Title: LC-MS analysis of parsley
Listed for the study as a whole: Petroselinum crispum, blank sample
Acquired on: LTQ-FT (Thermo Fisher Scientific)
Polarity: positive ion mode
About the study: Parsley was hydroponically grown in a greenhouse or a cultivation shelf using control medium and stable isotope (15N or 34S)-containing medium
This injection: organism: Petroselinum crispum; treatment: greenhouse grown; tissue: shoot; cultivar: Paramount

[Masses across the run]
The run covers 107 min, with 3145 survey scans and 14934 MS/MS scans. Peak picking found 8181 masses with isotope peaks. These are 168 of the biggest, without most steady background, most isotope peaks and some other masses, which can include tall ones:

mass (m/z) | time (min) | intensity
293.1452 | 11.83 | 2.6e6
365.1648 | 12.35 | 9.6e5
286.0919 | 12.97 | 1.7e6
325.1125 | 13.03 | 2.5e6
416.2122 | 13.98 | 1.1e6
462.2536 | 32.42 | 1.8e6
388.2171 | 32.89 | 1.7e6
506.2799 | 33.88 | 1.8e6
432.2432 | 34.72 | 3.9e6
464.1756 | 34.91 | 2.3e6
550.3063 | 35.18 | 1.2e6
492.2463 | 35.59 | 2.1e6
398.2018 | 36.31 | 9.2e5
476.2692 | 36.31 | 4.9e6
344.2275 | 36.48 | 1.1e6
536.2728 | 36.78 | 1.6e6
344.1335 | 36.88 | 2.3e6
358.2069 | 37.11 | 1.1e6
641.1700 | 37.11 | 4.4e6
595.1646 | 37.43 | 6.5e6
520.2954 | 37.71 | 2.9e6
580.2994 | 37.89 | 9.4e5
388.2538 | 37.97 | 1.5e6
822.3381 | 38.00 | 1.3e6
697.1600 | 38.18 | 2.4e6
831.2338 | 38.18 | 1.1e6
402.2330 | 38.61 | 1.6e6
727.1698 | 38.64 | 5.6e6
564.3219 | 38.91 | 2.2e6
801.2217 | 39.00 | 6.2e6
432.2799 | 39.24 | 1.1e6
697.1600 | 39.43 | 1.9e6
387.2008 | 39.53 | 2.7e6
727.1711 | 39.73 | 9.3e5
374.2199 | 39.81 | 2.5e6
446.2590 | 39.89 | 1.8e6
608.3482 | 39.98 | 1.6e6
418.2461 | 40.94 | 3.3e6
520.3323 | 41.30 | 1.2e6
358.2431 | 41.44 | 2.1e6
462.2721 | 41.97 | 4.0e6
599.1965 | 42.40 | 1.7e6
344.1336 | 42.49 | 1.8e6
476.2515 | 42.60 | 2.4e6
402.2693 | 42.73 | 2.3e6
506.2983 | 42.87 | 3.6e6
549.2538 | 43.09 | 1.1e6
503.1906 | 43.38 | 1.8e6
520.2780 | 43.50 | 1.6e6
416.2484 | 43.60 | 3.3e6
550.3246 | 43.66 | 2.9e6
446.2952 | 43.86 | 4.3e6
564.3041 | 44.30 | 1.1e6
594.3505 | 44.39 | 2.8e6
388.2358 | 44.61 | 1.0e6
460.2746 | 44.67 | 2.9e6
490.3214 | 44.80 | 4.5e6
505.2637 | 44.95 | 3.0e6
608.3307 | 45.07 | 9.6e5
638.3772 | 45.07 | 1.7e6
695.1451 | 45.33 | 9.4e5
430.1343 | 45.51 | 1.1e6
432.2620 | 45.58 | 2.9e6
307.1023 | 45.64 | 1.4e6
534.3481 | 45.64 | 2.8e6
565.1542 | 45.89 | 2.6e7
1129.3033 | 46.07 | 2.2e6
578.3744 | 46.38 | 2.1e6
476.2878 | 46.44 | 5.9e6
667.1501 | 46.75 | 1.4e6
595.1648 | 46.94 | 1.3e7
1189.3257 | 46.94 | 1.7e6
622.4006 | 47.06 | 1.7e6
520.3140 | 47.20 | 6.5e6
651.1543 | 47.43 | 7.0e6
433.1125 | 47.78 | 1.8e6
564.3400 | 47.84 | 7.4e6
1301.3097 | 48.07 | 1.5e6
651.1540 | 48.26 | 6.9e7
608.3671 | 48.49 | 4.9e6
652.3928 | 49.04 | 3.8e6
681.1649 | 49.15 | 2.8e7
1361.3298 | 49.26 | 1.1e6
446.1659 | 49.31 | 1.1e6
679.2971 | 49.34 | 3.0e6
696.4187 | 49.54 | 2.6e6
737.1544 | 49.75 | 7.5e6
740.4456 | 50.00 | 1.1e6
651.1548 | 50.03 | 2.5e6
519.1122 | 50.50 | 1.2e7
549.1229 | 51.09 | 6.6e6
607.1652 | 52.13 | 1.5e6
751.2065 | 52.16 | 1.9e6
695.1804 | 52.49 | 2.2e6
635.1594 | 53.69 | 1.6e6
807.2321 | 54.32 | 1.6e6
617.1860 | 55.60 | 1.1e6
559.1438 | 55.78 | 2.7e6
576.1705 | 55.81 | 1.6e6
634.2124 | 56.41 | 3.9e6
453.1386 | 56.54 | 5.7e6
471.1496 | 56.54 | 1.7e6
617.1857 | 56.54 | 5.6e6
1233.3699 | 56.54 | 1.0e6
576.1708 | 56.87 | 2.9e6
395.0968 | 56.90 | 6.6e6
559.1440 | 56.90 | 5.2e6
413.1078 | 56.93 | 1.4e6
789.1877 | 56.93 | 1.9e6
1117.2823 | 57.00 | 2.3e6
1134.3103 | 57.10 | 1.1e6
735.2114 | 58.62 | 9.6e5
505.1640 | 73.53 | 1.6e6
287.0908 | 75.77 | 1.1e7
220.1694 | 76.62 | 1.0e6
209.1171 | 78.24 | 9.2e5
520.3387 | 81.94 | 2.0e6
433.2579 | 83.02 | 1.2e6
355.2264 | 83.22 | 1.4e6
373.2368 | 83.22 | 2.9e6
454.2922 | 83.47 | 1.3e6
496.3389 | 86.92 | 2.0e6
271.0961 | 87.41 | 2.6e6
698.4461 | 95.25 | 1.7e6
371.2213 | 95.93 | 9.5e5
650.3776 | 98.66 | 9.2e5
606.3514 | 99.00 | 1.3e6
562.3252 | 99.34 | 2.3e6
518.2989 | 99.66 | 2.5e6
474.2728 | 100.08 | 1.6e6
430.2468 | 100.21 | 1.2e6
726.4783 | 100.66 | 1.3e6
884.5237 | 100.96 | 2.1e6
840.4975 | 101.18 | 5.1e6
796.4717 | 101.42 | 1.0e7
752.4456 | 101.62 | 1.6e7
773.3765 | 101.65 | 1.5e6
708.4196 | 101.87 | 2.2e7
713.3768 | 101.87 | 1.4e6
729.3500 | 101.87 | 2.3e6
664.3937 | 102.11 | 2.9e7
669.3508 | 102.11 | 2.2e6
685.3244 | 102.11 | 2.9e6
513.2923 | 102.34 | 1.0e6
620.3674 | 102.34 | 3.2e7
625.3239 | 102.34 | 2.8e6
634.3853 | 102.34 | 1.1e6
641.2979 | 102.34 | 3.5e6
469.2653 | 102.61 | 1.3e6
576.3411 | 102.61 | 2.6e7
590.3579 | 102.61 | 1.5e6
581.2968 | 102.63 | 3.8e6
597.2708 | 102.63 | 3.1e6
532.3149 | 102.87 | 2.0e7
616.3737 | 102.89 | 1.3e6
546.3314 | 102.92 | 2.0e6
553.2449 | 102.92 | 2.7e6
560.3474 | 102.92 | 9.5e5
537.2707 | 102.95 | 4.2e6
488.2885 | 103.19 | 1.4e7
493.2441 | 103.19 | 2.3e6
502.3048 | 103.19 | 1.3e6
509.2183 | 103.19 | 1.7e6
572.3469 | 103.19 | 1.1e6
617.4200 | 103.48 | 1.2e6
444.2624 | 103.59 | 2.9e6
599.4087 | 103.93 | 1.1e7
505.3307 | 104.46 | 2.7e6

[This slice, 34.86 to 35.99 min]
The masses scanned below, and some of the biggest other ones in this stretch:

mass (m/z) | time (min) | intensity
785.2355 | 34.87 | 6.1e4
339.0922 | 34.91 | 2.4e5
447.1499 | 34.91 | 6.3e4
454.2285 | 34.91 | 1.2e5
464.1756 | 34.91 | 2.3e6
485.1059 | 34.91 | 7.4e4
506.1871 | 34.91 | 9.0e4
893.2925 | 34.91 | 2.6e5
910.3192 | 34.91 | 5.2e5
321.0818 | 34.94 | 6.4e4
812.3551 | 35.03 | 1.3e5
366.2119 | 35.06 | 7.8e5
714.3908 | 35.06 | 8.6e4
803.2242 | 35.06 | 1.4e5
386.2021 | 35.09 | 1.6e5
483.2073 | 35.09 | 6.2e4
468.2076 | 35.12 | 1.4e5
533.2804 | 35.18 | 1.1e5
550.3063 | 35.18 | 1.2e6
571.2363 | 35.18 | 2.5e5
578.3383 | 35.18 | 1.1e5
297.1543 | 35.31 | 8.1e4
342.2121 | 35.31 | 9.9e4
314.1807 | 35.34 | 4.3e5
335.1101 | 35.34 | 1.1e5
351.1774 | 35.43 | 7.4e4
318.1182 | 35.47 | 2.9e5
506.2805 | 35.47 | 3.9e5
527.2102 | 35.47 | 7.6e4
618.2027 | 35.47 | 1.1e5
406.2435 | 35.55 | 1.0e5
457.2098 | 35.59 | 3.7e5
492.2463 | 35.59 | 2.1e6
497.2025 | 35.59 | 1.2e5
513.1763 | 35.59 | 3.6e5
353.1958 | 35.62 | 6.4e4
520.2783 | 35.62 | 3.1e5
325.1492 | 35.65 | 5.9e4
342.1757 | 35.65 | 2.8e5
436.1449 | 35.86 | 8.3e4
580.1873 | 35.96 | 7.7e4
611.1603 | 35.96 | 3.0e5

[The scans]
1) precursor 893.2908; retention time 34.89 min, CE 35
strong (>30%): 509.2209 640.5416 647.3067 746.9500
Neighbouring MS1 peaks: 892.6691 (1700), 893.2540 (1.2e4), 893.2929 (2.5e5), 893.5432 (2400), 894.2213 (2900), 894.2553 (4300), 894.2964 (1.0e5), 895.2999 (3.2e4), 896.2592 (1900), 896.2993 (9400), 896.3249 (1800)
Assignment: Ion formula C38H53O24+; adduct and structure open. This ion alone may not settle the call. Some main peaks are unassigned, so the spectrum may be mixed.

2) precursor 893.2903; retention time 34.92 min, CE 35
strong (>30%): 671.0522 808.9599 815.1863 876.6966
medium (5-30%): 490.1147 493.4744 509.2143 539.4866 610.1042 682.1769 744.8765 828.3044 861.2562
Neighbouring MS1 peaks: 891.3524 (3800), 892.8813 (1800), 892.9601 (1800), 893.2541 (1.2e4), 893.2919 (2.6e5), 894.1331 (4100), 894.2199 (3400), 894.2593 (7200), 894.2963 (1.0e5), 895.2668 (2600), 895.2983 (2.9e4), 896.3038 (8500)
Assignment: Ion formula C38H53O24+; adduct and structure open. This ion alone may not settle the call. Some main peaks are unassigned, so the spectrum may be mixed.

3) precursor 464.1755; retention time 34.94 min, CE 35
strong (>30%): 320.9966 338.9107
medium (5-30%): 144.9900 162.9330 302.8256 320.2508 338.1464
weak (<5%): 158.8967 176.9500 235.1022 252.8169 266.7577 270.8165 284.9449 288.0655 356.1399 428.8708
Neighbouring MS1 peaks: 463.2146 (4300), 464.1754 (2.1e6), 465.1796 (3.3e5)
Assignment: Ion formula C19H30NO12+; adduct and structure open. This scan alone may not settle the call. Some main peaks are unassigned, so the spectrum may be mixed.

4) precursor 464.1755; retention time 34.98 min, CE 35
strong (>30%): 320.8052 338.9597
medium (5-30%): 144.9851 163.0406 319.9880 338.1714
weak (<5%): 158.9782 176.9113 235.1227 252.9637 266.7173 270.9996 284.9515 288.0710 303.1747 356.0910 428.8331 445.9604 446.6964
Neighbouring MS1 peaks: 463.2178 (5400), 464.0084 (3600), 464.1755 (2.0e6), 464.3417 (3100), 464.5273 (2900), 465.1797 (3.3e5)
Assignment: Ion formula C19H30NO12+; adduct and structure open. This scan alone may not settle the call. Some main peaks are unassigned, so the spectrum may be mixed.

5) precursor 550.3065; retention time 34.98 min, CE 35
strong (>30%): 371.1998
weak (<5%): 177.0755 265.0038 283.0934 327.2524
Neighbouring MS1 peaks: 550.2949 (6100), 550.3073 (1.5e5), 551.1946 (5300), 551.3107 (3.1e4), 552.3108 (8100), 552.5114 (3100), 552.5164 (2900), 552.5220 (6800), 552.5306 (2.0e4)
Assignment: Candidate ion formulas, none certain: C26H50NO7P2+, score 0.21. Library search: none.

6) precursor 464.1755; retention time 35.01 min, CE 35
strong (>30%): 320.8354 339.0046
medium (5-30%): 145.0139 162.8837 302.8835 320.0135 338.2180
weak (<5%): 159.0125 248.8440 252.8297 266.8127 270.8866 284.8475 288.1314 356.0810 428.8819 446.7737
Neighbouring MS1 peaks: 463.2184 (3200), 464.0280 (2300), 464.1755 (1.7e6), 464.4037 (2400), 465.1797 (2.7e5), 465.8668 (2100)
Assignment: Ion formula C19H30NO12+; adduct and structure open. This scan alone may not settle the call. Some main peaks are unassigned, so the spectrum may be mixed.

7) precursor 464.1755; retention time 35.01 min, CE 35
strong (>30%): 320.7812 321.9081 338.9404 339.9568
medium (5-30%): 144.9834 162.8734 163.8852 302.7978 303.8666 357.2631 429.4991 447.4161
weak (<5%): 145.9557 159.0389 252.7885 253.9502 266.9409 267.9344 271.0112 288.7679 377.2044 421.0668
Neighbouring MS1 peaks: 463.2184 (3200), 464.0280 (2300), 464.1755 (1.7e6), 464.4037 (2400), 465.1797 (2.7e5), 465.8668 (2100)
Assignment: Ion formula C19H30NO12+; adduct and structure open. This scan alone may not settle the call. Some main peaks are unassigned, so the spectrum may be mixed.

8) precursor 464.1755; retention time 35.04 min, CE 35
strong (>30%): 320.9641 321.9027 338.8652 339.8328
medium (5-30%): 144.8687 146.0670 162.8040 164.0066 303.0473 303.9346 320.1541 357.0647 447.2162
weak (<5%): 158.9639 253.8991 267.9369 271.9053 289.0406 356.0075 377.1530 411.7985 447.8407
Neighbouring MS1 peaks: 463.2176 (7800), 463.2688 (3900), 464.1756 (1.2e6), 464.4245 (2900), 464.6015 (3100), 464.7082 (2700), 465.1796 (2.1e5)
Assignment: Ion formula C19H30NO12+; adduct and structure open. This scan alone may not settle the call. Some main peaks are unassigned, so the spectrum may be mixed.

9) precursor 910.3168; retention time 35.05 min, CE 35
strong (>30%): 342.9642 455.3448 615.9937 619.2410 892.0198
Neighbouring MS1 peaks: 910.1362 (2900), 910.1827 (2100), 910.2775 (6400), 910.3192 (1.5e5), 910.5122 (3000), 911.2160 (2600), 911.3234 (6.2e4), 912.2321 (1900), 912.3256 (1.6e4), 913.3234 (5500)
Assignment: Ion formula C38H56NO24+; adduct and structure open. This ion alone may not settle the call.

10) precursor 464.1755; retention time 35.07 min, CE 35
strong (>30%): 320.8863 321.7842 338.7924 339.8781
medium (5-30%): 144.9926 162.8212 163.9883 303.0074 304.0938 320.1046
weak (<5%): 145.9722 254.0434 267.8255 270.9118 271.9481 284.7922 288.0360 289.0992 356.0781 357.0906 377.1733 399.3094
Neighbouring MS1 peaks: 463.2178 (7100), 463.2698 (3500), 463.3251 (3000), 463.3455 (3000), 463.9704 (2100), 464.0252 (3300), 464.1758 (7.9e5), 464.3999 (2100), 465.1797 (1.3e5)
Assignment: Ion formula C19H30NO12+; adduct and structure open. This scan alone may not settle the call. Some main peaks are unassigned, so the spectrum may be mixed.

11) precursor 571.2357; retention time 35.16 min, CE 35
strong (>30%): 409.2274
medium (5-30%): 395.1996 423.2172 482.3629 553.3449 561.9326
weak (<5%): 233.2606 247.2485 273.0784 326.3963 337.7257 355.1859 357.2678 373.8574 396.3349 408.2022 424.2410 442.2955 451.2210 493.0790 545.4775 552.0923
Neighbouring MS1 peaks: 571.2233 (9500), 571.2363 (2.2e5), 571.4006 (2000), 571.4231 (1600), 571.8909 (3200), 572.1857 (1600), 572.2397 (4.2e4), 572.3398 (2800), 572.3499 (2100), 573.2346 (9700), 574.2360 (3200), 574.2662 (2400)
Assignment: Candidate ion formulas, none certain: C25H40N4O7PS+, score 0.27. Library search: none.

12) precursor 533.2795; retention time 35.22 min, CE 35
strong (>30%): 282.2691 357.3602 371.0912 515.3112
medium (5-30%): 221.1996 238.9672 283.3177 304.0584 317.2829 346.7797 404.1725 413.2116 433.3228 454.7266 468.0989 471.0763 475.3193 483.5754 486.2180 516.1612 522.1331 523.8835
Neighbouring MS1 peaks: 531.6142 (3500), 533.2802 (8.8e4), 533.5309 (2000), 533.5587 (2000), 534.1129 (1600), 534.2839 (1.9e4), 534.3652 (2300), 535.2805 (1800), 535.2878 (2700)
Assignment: Best ion formula, uncertain: C22H45O14+. This ion alone may not settle the call. Some main peaks are unassigned, so the spectrum may be mixed.

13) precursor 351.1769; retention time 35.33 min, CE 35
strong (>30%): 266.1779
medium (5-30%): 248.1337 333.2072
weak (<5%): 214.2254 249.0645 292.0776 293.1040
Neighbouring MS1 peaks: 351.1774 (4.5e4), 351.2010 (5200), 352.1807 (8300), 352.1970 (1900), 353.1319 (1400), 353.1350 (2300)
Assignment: Candidate ion formulas, none certain: C15H31N2O3S2+, score 0.27. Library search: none.

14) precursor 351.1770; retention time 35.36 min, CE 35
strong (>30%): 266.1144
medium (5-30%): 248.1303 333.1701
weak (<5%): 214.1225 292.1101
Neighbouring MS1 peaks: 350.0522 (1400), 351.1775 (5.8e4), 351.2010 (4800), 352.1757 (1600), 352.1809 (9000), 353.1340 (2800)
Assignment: No formula scored well. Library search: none.

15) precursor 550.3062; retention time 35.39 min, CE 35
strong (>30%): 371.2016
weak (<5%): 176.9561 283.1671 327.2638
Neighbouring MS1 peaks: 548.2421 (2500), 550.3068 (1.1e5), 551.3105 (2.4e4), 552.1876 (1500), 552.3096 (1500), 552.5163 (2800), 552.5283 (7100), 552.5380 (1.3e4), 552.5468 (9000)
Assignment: Ion formula C22H48NO14+; adduct and structure open. This scan alone may not settle the call.

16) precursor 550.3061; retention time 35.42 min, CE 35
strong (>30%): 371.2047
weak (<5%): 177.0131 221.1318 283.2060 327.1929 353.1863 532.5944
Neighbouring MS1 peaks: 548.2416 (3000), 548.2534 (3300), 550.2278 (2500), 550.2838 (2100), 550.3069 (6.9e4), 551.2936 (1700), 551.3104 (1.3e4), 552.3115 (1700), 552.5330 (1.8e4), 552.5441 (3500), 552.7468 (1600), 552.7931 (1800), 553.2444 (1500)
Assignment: Ion formula C22H48NO14+; adduct and structure open. This scan alone may not settle the call.

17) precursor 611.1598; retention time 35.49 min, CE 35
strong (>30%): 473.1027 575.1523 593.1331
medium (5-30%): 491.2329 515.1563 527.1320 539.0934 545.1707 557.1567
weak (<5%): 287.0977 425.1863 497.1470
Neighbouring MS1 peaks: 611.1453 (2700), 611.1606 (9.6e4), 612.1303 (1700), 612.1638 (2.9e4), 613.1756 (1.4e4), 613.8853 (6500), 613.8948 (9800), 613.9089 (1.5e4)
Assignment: Best ion formula, uncertain: C27H31O16+. This scan alone may not settle the call. Some main peaks are unassigned, so the spectrum may be mixed.

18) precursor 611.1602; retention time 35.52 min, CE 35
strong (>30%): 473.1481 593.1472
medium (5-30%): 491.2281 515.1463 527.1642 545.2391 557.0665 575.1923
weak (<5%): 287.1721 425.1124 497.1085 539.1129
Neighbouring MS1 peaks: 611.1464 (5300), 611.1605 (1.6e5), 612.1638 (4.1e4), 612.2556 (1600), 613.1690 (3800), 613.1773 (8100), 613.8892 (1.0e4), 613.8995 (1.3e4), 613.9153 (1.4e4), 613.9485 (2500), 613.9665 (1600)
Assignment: Best ion formula, uncertain: C27H31O16+.

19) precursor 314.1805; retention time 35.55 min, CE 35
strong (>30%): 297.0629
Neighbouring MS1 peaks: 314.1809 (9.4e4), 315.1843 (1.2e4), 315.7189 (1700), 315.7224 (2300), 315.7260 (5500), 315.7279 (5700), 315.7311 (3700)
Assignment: Best ion formula, uncertain: C12H28NO8+. This ion alone may not settle the call. Some main peaks are unassigned, so the spectrum may be mixed.

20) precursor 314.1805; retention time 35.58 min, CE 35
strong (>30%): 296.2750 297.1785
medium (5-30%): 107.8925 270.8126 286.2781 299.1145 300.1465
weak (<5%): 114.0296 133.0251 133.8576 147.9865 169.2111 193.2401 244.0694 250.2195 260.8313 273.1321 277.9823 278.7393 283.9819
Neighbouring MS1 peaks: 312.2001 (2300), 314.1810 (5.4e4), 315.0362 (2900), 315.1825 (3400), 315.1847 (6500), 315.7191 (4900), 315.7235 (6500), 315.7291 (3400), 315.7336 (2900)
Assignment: Best ion formula, uncertain: C12H28NO8+. This ion alone may not settle the call. Some main peaks are unassigned, so the spectrum may be mixed.

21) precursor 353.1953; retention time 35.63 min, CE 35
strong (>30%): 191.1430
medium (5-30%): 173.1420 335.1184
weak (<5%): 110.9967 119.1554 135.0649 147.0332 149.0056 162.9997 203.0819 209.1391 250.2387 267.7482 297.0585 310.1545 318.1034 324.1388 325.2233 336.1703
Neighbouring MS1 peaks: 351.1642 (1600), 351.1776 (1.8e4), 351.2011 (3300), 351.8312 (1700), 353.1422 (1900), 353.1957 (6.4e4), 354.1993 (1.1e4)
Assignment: Precursor loses C6H10O5 to 191.1430. Candidate ion formulas, none certain: C19H29O6+, score 0.49. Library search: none.

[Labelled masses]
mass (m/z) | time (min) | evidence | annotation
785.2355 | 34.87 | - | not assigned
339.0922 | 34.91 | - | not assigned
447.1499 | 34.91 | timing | probably [M+H]+ of the molecule that gives 464.1756 (C19H26O12)
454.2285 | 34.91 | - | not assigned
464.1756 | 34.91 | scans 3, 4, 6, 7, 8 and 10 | probably C19H30NO12+ (the spectrum may be mixed), which with 447.1499 and 485.1059 fits [M+NH4]+ of C19H26O12
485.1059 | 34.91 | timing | probably [M+K]+ of the molecule that gives 464.1756 (C19H26O12)
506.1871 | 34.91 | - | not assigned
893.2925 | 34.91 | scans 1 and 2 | probably C38H53O24+ (the spectrum may be mixed)
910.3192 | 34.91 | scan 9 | probably C38H56NO24+
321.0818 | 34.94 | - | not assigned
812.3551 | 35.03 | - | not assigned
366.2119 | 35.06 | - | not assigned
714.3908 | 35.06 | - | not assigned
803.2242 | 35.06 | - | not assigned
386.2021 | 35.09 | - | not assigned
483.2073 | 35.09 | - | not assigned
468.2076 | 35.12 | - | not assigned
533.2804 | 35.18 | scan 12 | tentatively C22H45O14+ (the spectrum may be mixed)
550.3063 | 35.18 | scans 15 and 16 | probably C22H48NO14+, in a PEG-type series, so probably a contaminant
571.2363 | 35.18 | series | probably a PEG-type polymer or detergent, one of a series 44.026 Da apart in neutral mass
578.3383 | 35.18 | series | probably a PEG-type polymer or detergent, one of a series 44.026 Da apart in neutral mass
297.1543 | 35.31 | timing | probably [M+H]+ of the molecule that gives 314.1807 (tentatively C12H24O8), in a PEG-type series, so probably a contaminant
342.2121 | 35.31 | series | probably a PEG-type polymer or detergent, one of a series 44.026 Da apart in neutral mass
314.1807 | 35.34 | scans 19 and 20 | tentatively C12H28NO8+ (the spectrum may be mixed), which with 297.1543 and 335.1101 fits [M+NH4]+ of C12H24O8, in a PEG-type series, so probably a contaminant
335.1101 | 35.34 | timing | probably [M+K]+ of the molecule that gives 314.1807 (tentatively C12H24O8), in a PEG-type series, so probably a contaminant
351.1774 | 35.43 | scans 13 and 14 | not assigned
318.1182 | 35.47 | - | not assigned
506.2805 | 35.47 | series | probably a PEG-type polymer or detergent, one of a series 44.026 Da apart in neutral mass
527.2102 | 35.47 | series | probably a PEG-type polymer or detergent, one of a series 44.026 Da apart in neutral mass
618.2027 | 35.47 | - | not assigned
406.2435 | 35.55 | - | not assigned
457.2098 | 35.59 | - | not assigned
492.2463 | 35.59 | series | probably a PEG-type polymer or detergent, one of a series 44.026 Da apart in neutral mass
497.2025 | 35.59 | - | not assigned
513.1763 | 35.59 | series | probably a PEG-type polymer or detergent, one of a series 44.026 Da apart in neutral mass
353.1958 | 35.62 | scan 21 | not assigned
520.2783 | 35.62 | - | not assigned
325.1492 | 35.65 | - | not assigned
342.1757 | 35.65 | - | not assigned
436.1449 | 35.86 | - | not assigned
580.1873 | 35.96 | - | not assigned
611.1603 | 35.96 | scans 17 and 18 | tentatively C27H31O16+ (the spectrum may be mixed)

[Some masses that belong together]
- At 34.91 min, 3 masses probably come from one molecule, C19H26O12: 464.1756 [M+NH4]+, 447.1499 [M+H]+ and 485.1059 [M+K]+.
- At 35.34 min, 3 masses probably come from one molecule, C12H24O8, in a PEG-type series, so probably a contaminant: 314.1807 [M+NH4]+, 297.1543 [M+H]+ and 335.1101 [M+K]+.